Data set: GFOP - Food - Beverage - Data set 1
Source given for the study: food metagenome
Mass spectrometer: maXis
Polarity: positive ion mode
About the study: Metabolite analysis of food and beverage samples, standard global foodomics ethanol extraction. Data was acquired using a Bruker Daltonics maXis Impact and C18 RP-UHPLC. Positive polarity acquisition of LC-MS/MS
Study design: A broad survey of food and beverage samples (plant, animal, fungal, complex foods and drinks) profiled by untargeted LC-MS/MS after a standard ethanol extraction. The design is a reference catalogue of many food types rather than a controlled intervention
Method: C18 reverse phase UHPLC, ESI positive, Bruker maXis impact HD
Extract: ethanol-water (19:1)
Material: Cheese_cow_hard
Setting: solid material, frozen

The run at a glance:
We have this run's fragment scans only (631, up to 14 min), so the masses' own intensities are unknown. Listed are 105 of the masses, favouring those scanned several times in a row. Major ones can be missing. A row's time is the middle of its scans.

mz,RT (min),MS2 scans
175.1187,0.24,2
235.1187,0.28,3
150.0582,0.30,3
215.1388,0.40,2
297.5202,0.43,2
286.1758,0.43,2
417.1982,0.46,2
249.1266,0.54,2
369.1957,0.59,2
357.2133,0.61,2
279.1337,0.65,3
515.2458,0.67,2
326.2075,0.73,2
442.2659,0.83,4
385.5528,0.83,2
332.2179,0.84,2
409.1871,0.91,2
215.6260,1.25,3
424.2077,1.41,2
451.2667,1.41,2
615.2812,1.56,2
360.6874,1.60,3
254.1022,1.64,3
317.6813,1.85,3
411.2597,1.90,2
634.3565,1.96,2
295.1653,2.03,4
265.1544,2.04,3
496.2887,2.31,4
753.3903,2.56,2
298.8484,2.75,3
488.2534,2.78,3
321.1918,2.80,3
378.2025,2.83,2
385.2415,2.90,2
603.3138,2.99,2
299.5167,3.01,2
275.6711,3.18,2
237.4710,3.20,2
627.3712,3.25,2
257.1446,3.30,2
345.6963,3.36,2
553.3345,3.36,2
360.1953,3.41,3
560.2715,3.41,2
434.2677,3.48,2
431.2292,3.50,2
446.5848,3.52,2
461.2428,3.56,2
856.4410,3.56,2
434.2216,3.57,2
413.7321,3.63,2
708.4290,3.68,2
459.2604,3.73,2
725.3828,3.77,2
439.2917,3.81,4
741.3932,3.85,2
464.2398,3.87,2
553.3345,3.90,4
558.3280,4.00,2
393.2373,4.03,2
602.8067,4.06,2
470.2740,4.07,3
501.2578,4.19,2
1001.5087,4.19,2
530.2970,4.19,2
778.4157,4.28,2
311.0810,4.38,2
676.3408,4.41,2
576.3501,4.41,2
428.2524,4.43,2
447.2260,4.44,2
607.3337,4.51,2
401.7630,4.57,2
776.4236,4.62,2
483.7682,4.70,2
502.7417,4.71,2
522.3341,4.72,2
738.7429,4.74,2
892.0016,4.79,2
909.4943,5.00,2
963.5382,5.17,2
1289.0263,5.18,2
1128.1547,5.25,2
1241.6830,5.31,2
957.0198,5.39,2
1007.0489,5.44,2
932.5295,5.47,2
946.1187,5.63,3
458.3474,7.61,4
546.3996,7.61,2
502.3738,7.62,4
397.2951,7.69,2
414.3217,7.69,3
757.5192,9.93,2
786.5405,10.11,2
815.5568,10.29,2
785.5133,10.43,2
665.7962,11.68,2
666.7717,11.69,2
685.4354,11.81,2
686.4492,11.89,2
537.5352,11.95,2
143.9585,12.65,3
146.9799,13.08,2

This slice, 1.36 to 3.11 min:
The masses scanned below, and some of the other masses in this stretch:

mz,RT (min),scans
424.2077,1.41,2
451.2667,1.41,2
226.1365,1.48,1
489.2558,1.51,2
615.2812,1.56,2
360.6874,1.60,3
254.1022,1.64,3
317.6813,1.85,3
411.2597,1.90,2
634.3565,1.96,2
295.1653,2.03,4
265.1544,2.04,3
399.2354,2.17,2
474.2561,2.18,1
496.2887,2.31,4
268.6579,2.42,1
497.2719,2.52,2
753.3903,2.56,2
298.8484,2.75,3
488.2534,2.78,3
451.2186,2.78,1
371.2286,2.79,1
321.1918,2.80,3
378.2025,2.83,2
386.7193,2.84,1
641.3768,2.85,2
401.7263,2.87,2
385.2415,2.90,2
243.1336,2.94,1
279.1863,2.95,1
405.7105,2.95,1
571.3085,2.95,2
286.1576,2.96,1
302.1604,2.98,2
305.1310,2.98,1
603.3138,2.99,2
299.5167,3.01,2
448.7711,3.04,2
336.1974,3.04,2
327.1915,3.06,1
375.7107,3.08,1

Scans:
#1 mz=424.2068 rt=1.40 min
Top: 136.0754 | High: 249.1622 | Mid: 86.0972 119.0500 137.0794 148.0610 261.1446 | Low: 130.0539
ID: Ion C20H30N3O7+, likely [M+H]+ of C20H29N3O7; structure open. Confidence 1.00.
Ranked candidates for C20H29N3O7 [M+H]+: Tyr-Leu-Glu, CC(C)CC(NC(=O)C(N)Cc1ccc(O)cc1)C(=O)NC(CCC(=O)O)C(=O)O, p=49% | Tyr-Ile-Glu, CCC(C)C(NC(=O)C(N)Cc1ccc(O)cc1)C(=O)NC(CCC(=O)O)C(=O)O, p=5% | not listed, p=46%
Peak assignments: 86.0972: C5H12N+ | 119.0500: C8H7O+ | 136.0754: C8H10NO+ | 148.0610: C5H10NO4+ | 261.1446: C11H21N2O5+

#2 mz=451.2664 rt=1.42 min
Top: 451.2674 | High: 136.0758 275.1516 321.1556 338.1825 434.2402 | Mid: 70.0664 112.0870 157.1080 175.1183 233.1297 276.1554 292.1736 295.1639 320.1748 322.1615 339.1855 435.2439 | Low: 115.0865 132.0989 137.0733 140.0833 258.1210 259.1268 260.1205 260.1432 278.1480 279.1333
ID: Tentatively Arg-Tyr-Ile, CCC(C)C(NC(=O)C(Cc1ccc(O)cc1)NC(=O)C(N)CCCN=C(N)N)C(=O)O or a related isomer (C21H34N6O5, [M+H]+). Confidence 0.52.
Peak assignments: 112.0870: C5H10N3+ | 115.0865: C5H11N2O+ | 136.0758: C8H10NO+ | 157.1080: C6H13N4O+ | 175.1183: C6H15N4O2+ | 275.1516: C16H21NO3+• | 279.1333: C14H19N2O4+ | 295.1639: C13H21N5O3+• | 320.1748: C20H22N3O+ | 321.1556: C15H21N4O4+ | 338.1825: C15H24N5O4+ | 434.2402: C21H32N5O5+ (loss of NH3) | 451.2674: C21H35N6O5+ precursor

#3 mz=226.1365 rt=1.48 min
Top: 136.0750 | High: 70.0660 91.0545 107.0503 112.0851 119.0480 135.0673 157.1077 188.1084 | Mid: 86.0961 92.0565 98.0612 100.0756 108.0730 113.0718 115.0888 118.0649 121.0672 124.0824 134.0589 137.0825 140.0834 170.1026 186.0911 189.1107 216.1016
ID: Small ions: 91.0545 C7H7+, 86.0961 C5H12N+.

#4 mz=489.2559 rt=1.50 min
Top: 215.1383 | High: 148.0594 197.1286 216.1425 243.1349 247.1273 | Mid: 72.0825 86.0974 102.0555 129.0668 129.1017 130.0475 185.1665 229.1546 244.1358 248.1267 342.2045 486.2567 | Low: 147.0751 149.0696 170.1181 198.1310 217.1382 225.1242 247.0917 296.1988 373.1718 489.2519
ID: Ion C21H37N4O9+, likely [M+H]+ of C21H36N4O9; structure open. Confidence 0.94.
Ranked candidates for C21H36N4O9 [M+H]+: CC(C)CC(NC(=O)C(N)CCC(=O)O)C(=O)NC(C(=O)NC(CCC(=O)O)C(=O)O)C(C)C (in silico), p=6% | CCC(C)C(NC(=O)C(N)CCC(=O)O)C(=O)NC(C(=O)NC(CCC(=O)O)C(=O)O)C(C)C (in silico), p=4% | not listed, p=90%
Peak assignments: 86.0974: C5H12N+ | 102.0555: C4H8NO2+ | 129.0668: C5H9N2O2+ | 129.1017: C6H13N2O+ | 197.1286: C10H17N2O2+ | 215.1383: C10H19N2O3+ | 229.1546: C11H21N2O3+ | 489.2519: C21H37N4O9+ precursor

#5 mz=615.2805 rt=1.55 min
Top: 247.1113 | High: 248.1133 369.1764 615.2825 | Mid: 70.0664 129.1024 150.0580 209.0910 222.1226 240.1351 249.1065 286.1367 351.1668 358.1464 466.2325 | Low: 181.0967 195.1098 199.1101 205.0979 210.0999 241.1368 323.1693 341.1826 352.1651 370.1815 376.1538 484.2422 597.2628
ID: Ion C26H43N6O9S+, likely [M+H]+ of C26H42N6O9S; structure open. Confidence 0.92.
Ranked candidates for C26H42N6O9S [M+H]+: CSCCC(NC(=O)C1CCCN1C(=O)C(CCC(=O)O)NC(=O)C(CCCCN)NC(=O)C1CCC(=O)N1)C(=O)O (in silico), p=23% | not listed, p=77%
Peak assignments: 129.1024: C6H13N2O+ | 150.0580: C5H12NO2S+ | 240.1351: C11H18N3O3+ | 351.1668: C16H23N4O5+ | 358.1464: C20H24NO3S+ | 369.1764: C16H25N4O6+ | 466.2325: C18H36N5O7S+ | 615.2825: C26H43N6O9S+ precursor

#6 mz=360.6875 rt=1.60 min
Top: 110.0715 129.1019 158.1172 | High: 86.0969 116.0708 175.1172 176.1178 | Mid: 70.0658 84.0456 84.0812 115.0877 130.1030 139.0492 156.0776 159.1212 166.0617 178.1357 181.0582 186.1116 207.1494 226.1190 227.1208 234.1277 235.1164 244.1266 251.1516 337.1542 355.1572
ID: Small ions: 158.1172 C8H16NO2+, 129.1019 C6H13N2O+, 116.0708 C5H10NO2+, 110.0715 C5H8N3+, 86.0969 C5H12N+, 84.0812 C5H10N+.

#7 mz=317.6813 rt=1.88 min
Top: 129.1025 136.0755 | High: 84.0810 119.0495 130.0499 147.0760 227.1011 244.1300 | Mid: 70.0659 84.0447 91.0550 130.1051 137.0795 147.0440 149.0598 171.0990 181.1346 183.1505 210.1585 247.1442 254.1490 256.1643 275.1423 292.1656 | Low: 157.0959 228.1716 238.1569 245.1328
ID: Small ions: 84.0810 C5H10N+, 84.0447 C4H6NO+.

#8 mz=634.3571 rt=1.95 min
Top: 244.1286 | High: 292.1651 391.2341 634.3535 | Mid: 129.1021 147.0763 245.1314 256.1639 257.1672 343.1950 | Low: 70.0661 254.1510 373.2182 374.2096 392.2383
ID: Ion C30H48N7O8+, likely [M+H]+ of C30H47N7O8; structure open. Confidence 0.97.
Ranked candidates for C30H47N7O8 [M+H]+: CC(C)C(NC(=O)C(CCCCN)NC(=O)C(N)Cc1ccc(O)cc1)C(=O)N1CCCC1C(=O)NC(CCC(N)=O)C(=O)O (in silico), p=21% | CC(C)C(NC(=O)C(Cc1ccc(O)cc1)NC(=O)C(N)CCCCN)C(=O)N1CCCC1C(=O)NC(CCC(N)=O)C(=O)O (in silico), p=4% | not listed, p=75%
Peak assignments: 129.1021: C6H13N2O+ | 147.0763: C5H11N2O3+ | 244.1286: C10H18N3O4+ | 256.1639: C10H20N6O2+• | 292.1651: C15H22N3O3+ | 391.2341: C20H31N4O4+ | 634.3535: C30H48N7O8+ precursor

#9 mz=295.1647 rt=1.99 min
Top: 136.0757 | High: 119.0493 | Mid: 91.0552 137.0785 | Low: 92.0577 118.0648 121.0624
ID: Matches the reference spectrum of H-Tyr-Leu-OH. Formula C15H22N2O4, ion [M+H]+, structure CC(C)CC(NC(=O)C(N)Cc1ccc(O)cc1)C(=O)O. The isomer H-Tyr-Ile-OH (CCC(C)C(NC(=O)C(N)Cc1ccc(O)cc1)C(=O)O) fits about as well.
Peak assignments: 119.0493: C8H7O+ | 136.0757: C8H10NO+

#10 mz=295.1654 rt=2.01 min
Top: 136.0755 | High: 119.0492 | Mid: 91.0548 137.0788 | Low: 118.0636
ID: [M+H]+ of C15H22N2O4: H-Tyr-Leu-OH, CC(C)CC(NC(=O)C(N)Cc1ccc(O)cc1)C(=O)O, or an isomer much like it. Confidence 0.95. Class: Carboxylic acids and derivatives.
Ranked candidates for C15H22N2O4 [M+H]+: H-Tyr-Leu-OH, CC(C)CC(NC(=O)C(N)Cc1ccc(O)cc1)C(=O)O, p=41% | H-Tyr-Ile-OH, CCC(C)C(NC(=O)C(N)Cc1ccc(O)cc1)C(=O)O, p=9% | not listed, p=50%
Peak assignments: 91.0548: C7H7+ | 119.0492: C8H7O+ | 136.0755: C8H10NO+

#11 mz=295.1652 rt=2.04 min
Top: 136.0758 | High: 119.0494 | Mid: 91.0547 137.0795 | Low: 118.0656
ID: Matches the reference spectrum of H-Tyr-Leu-OH. Formula C15H22N2O4, ion [M+H]+, structure CC(C)CC(NC(=O)C(N)Cc1ccc(O)cc1)C(=O)O. The spectrum does not separate it from H-Tyr-Ile-OH (CCC(C)C(NC(=O)C(N)Cc1ccc(O)cc1)C(=O)O).
Peak assignments: 91.0547: C7H7+ | 119.0494: C8H7O+ | 136.0758: C8H10NO+

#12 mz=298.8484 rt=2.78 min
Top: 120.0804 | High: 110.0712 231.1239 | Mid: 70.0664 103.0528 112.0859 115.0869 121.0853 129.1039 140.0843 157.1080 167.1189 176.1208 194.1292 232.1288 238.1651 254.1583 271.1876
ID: No confident match or formula.

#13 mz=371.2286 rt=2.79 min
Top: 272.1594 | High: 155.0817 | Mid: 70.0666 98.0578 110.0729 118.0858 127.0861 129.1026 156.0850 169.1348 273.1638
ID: Tentatively CC(C)C(N)C(=O)N1CCCC1C(=O)NCC(=O)NC(C(=O)O)C(C)C or a related isomer (C17H30N4O5, [M+H]+). Confidence 0.51.
Ranked candidates for C17H30N4O5 [M+H]+: CC(C)C(N)C(=O)N1CCCC1C(=O)NCC(=O)NC(C(=O)O)C(C)C, p=39% | not listed, p=61%
Peak assignments: 118.0858: C5H12NO2+ | 127.0861: C6H11N2O+ | 129.1026: C6H13N2O+ | 155.0817: C7H11N2O2+ | 272.1594: C12H22N3O4+ (loss of C5H9NO)

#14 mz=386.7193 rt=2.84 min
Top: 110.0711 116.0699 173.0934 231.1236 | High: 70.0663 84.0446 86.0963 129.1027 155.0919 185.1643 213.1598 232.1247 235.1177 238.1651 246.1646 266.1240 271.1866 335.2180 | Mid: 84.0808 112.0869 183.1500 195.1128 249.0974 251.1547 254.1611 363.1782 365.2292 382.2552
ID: Small ions: 129.1027 C6H13N2O+, 112.0869 C5H10N3+, 110.0711 C5H8N3+, 86.0963 C5H12N+, 84.0808 C5H10N+, 84.0446 C4H6NO+.

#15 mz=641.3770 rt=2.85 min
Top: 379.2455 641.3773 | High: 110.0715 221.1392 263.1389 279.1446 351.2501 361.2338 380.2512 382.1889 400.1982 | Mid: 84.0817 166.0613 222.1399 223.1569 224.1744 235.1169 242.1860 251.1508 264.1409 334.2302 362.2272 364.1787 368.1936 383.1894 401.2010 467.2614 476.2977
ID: Ion C32H49N8O6+, likely [M+H]+ of C32H48N8O6; structure open. Confidence 0.90.
Ranked candidates for C32H48N8O6 [M+H]+: CCC(C)C(NC(=O)C(N)CCCCN)C(=O)NC(Cc1cnc[nH]1)C(=O)N1CCCC1C(=O)NC(Cc1ccccc1)C(=O)O, p=21% | not listed, p=79%
Peak assignments: 84.0817: C5H10N+ | 110.0715: C5H8N3+ | 166.0613: C7H8N3O2+ | 235.1169: C10H19O6+ | 242.1860: C12H24N3O2+ | 251.1508: C12H19N4O2+ | 263.1389: C14H19N2O3+ | 279.1446: C13H19N4O3+ | 364.1787: C22H24N2O3+• | 368.1936: C16H26N5O5+ | 379.2455: C18H31N6O3+ | 382.1889: C22H26N2O4+• | 400.1982: C20H26N5O4+ | 467.2614: C21H35N6O6+ | 476.2977: C23H38N7O4+ | 641.3773: C32H49N8O6+ precursor

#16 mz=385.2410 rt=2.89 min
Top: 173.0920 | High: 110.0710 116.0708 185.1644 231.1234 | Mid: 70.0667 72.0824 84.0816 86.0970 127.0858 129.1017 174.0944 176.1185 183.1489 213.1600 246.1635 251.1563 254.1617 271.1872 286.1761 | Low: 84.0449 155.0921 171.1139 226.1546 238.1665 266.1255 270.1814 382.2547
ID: Small ions: 173.0920 C7H13N2O3+, 116.0708 C5H10NO2+, 110.0710 C5H8N3+, 86.0970 C5H12N+.

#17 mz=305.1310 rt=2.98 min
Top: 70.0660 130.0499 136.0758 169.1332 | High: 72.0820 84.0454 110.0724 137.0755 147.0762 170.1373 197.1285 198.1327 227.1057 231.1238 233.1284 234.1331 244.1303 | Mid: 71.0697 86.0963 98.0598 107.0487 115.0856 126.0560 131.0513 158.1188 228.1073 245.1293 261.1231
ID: Small ions: 147.0762 C5H11N2O3+, 136.0758 C8H10NO+, 98.0598 C5H8NO+, 86.0963 C5H12N+.

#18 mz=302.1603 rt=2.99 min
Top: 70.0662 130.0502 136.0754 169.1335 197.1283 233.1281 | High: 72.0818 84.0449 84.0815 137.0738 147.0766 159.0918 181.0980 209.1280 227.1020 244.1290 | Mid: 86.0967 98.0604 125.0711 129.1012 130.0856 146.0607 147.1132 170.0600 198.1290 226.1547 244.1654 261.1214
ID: Small ions: 169.1335 C9H17N2O+, 159.0918 C10H11N2+, 147.1132 C6H15N2O2+, 136.0754 C8H10NO+, 130.0502 C5H8NO3+, 125.0711 C6H9N2O+, 98.0604 C5H8NO+, 86.0967 C5H12N+, 84.0449 C4H6NO+.

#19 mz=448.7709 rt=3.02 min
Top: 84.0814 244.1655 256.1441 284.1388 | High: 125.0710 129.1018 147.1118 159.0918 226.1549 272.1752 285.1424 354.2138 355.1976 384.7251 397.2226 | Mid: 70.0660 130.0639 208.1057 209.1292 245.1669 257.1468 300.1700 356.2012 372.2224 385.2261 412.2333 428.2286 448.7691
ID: Small ions: 159.0918 C10H11N2+, 129.1018 C6H13N2O+, 125.0710 C6H9N2O+.

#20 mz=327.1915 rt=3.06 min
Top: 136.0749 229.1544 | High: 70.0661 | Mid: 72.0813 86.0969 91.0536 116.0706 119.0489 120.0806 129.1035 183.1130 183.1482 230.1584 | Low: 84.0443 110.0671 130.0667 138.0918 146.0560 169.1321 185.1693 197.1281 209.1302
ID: Ion formula probably C16H27N2O5+. This ion alone may not settle the call. Confidence 0.82.
Peak assignments: 70.0661: C4H8N+ | 72.0813: C4H10N+ | 86.0969: C5H12N+ | 91.0536: C7H7+ | 116.0706: C5H10NO2+ | 119.0489: C8H7O+ | 120.0806: C8H10N+ | 136.0749: C8H10NO+ | 183.1130: C9H15N2O2+ | 183.1482: C10H19N2O+ | 229.1544: C11H21N2O3+ (loss of C5H6O2)

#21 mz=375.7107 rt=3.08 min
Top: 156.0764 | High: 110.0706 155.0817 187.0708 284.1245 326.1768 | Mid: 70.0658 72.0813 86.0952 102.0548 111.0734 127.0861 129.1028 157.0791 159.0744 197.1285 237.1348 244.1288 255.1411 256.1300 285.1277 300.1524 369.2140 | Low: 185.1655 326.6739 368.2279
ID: Small ions: 156.0764 C6H10N3O2+, 155.0817 C7H11N2O2+, 110.0706 C5H8N3+, 102.0548 C4H8NO2+, 72.0813 C4H10N+.

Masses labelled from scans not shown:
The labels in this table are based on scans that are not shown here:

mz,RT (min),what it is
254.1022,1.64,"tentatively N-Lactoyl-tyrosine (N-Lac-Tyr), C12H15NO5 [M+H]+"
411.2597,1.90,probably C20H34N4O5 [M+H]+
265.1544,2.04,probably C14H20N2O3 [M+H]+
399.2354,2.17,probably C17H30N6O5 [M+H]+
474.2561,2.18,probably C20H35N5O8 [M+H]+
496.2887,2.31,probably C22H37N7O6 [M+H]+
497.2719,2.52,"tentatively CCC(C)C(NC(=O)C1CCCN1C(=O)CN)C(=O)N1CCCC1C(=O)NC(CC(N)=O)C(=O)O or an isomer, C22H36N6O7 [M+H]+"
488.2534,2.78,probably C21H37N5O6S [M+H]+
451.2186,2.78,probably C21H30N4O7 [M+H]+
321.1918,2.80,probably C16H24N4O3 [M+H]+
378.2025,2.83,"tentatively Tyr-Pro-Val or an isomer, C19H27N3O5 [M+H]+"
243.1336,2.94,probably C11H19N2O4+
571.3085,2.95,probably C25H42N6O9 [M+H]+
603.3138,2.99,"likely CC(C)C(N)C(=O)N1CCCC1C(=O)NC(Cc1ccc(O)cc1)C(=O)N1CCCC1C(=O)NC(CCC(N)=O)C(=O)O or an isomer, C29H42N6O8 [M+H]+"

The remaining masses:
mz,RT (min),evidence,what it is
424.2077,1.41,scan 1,probably C20H29N3O7 [M+H]+
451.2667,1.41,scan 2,"tentatively Arg-Tyr-Ile or an isomer, C21H34N6O5 [M+H]+"
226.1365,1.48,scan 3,unknown
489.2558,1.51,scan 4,probably C21H36N4O9 [M+H]+
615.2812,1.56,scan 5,probably C26H42N6O9S [M+H]+
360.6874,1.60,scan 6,unknown
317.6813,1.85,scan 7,unknown
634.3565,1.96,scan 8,probably C30H47N7O8 [M+H]+
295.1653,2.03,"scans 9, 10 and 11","putatively H-Tyr-Leu-OH or an isomer, C15H22N2O4 [M+H]+"
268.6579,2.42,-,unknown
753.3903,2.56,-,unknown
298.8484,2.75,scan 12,unknown
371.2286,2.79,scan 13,"tentatively CC(C)C(N)C(=O)N1CCCC1C(=O)NCC(=O)NC(C(=O)O)C(C)C or an isomer, C17H30N4O5 [M+H]+"
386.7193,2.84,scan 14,unknown
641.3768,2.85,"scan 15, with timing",probably [2M+H]+ of the molecule that gives 321.1918 (C16H24N4O3)
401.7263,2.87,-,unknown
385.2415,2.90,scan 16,unknown
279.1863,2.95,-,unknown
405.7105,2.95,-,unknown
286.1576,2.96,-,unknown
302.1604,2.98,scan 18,unknown
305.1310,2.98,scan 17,unknown
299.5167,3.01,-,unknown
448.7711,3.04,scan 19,unknown
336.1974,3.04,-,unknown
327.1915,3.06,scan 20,tentatively C16H27N2O5+
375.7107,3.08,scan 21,unknown

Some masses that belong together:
- At 2.80 min, 2 masses probably come from one molecule, C16H24N4O3: 321.1918 [M+H]+ and 641.3768 [2M+H]+.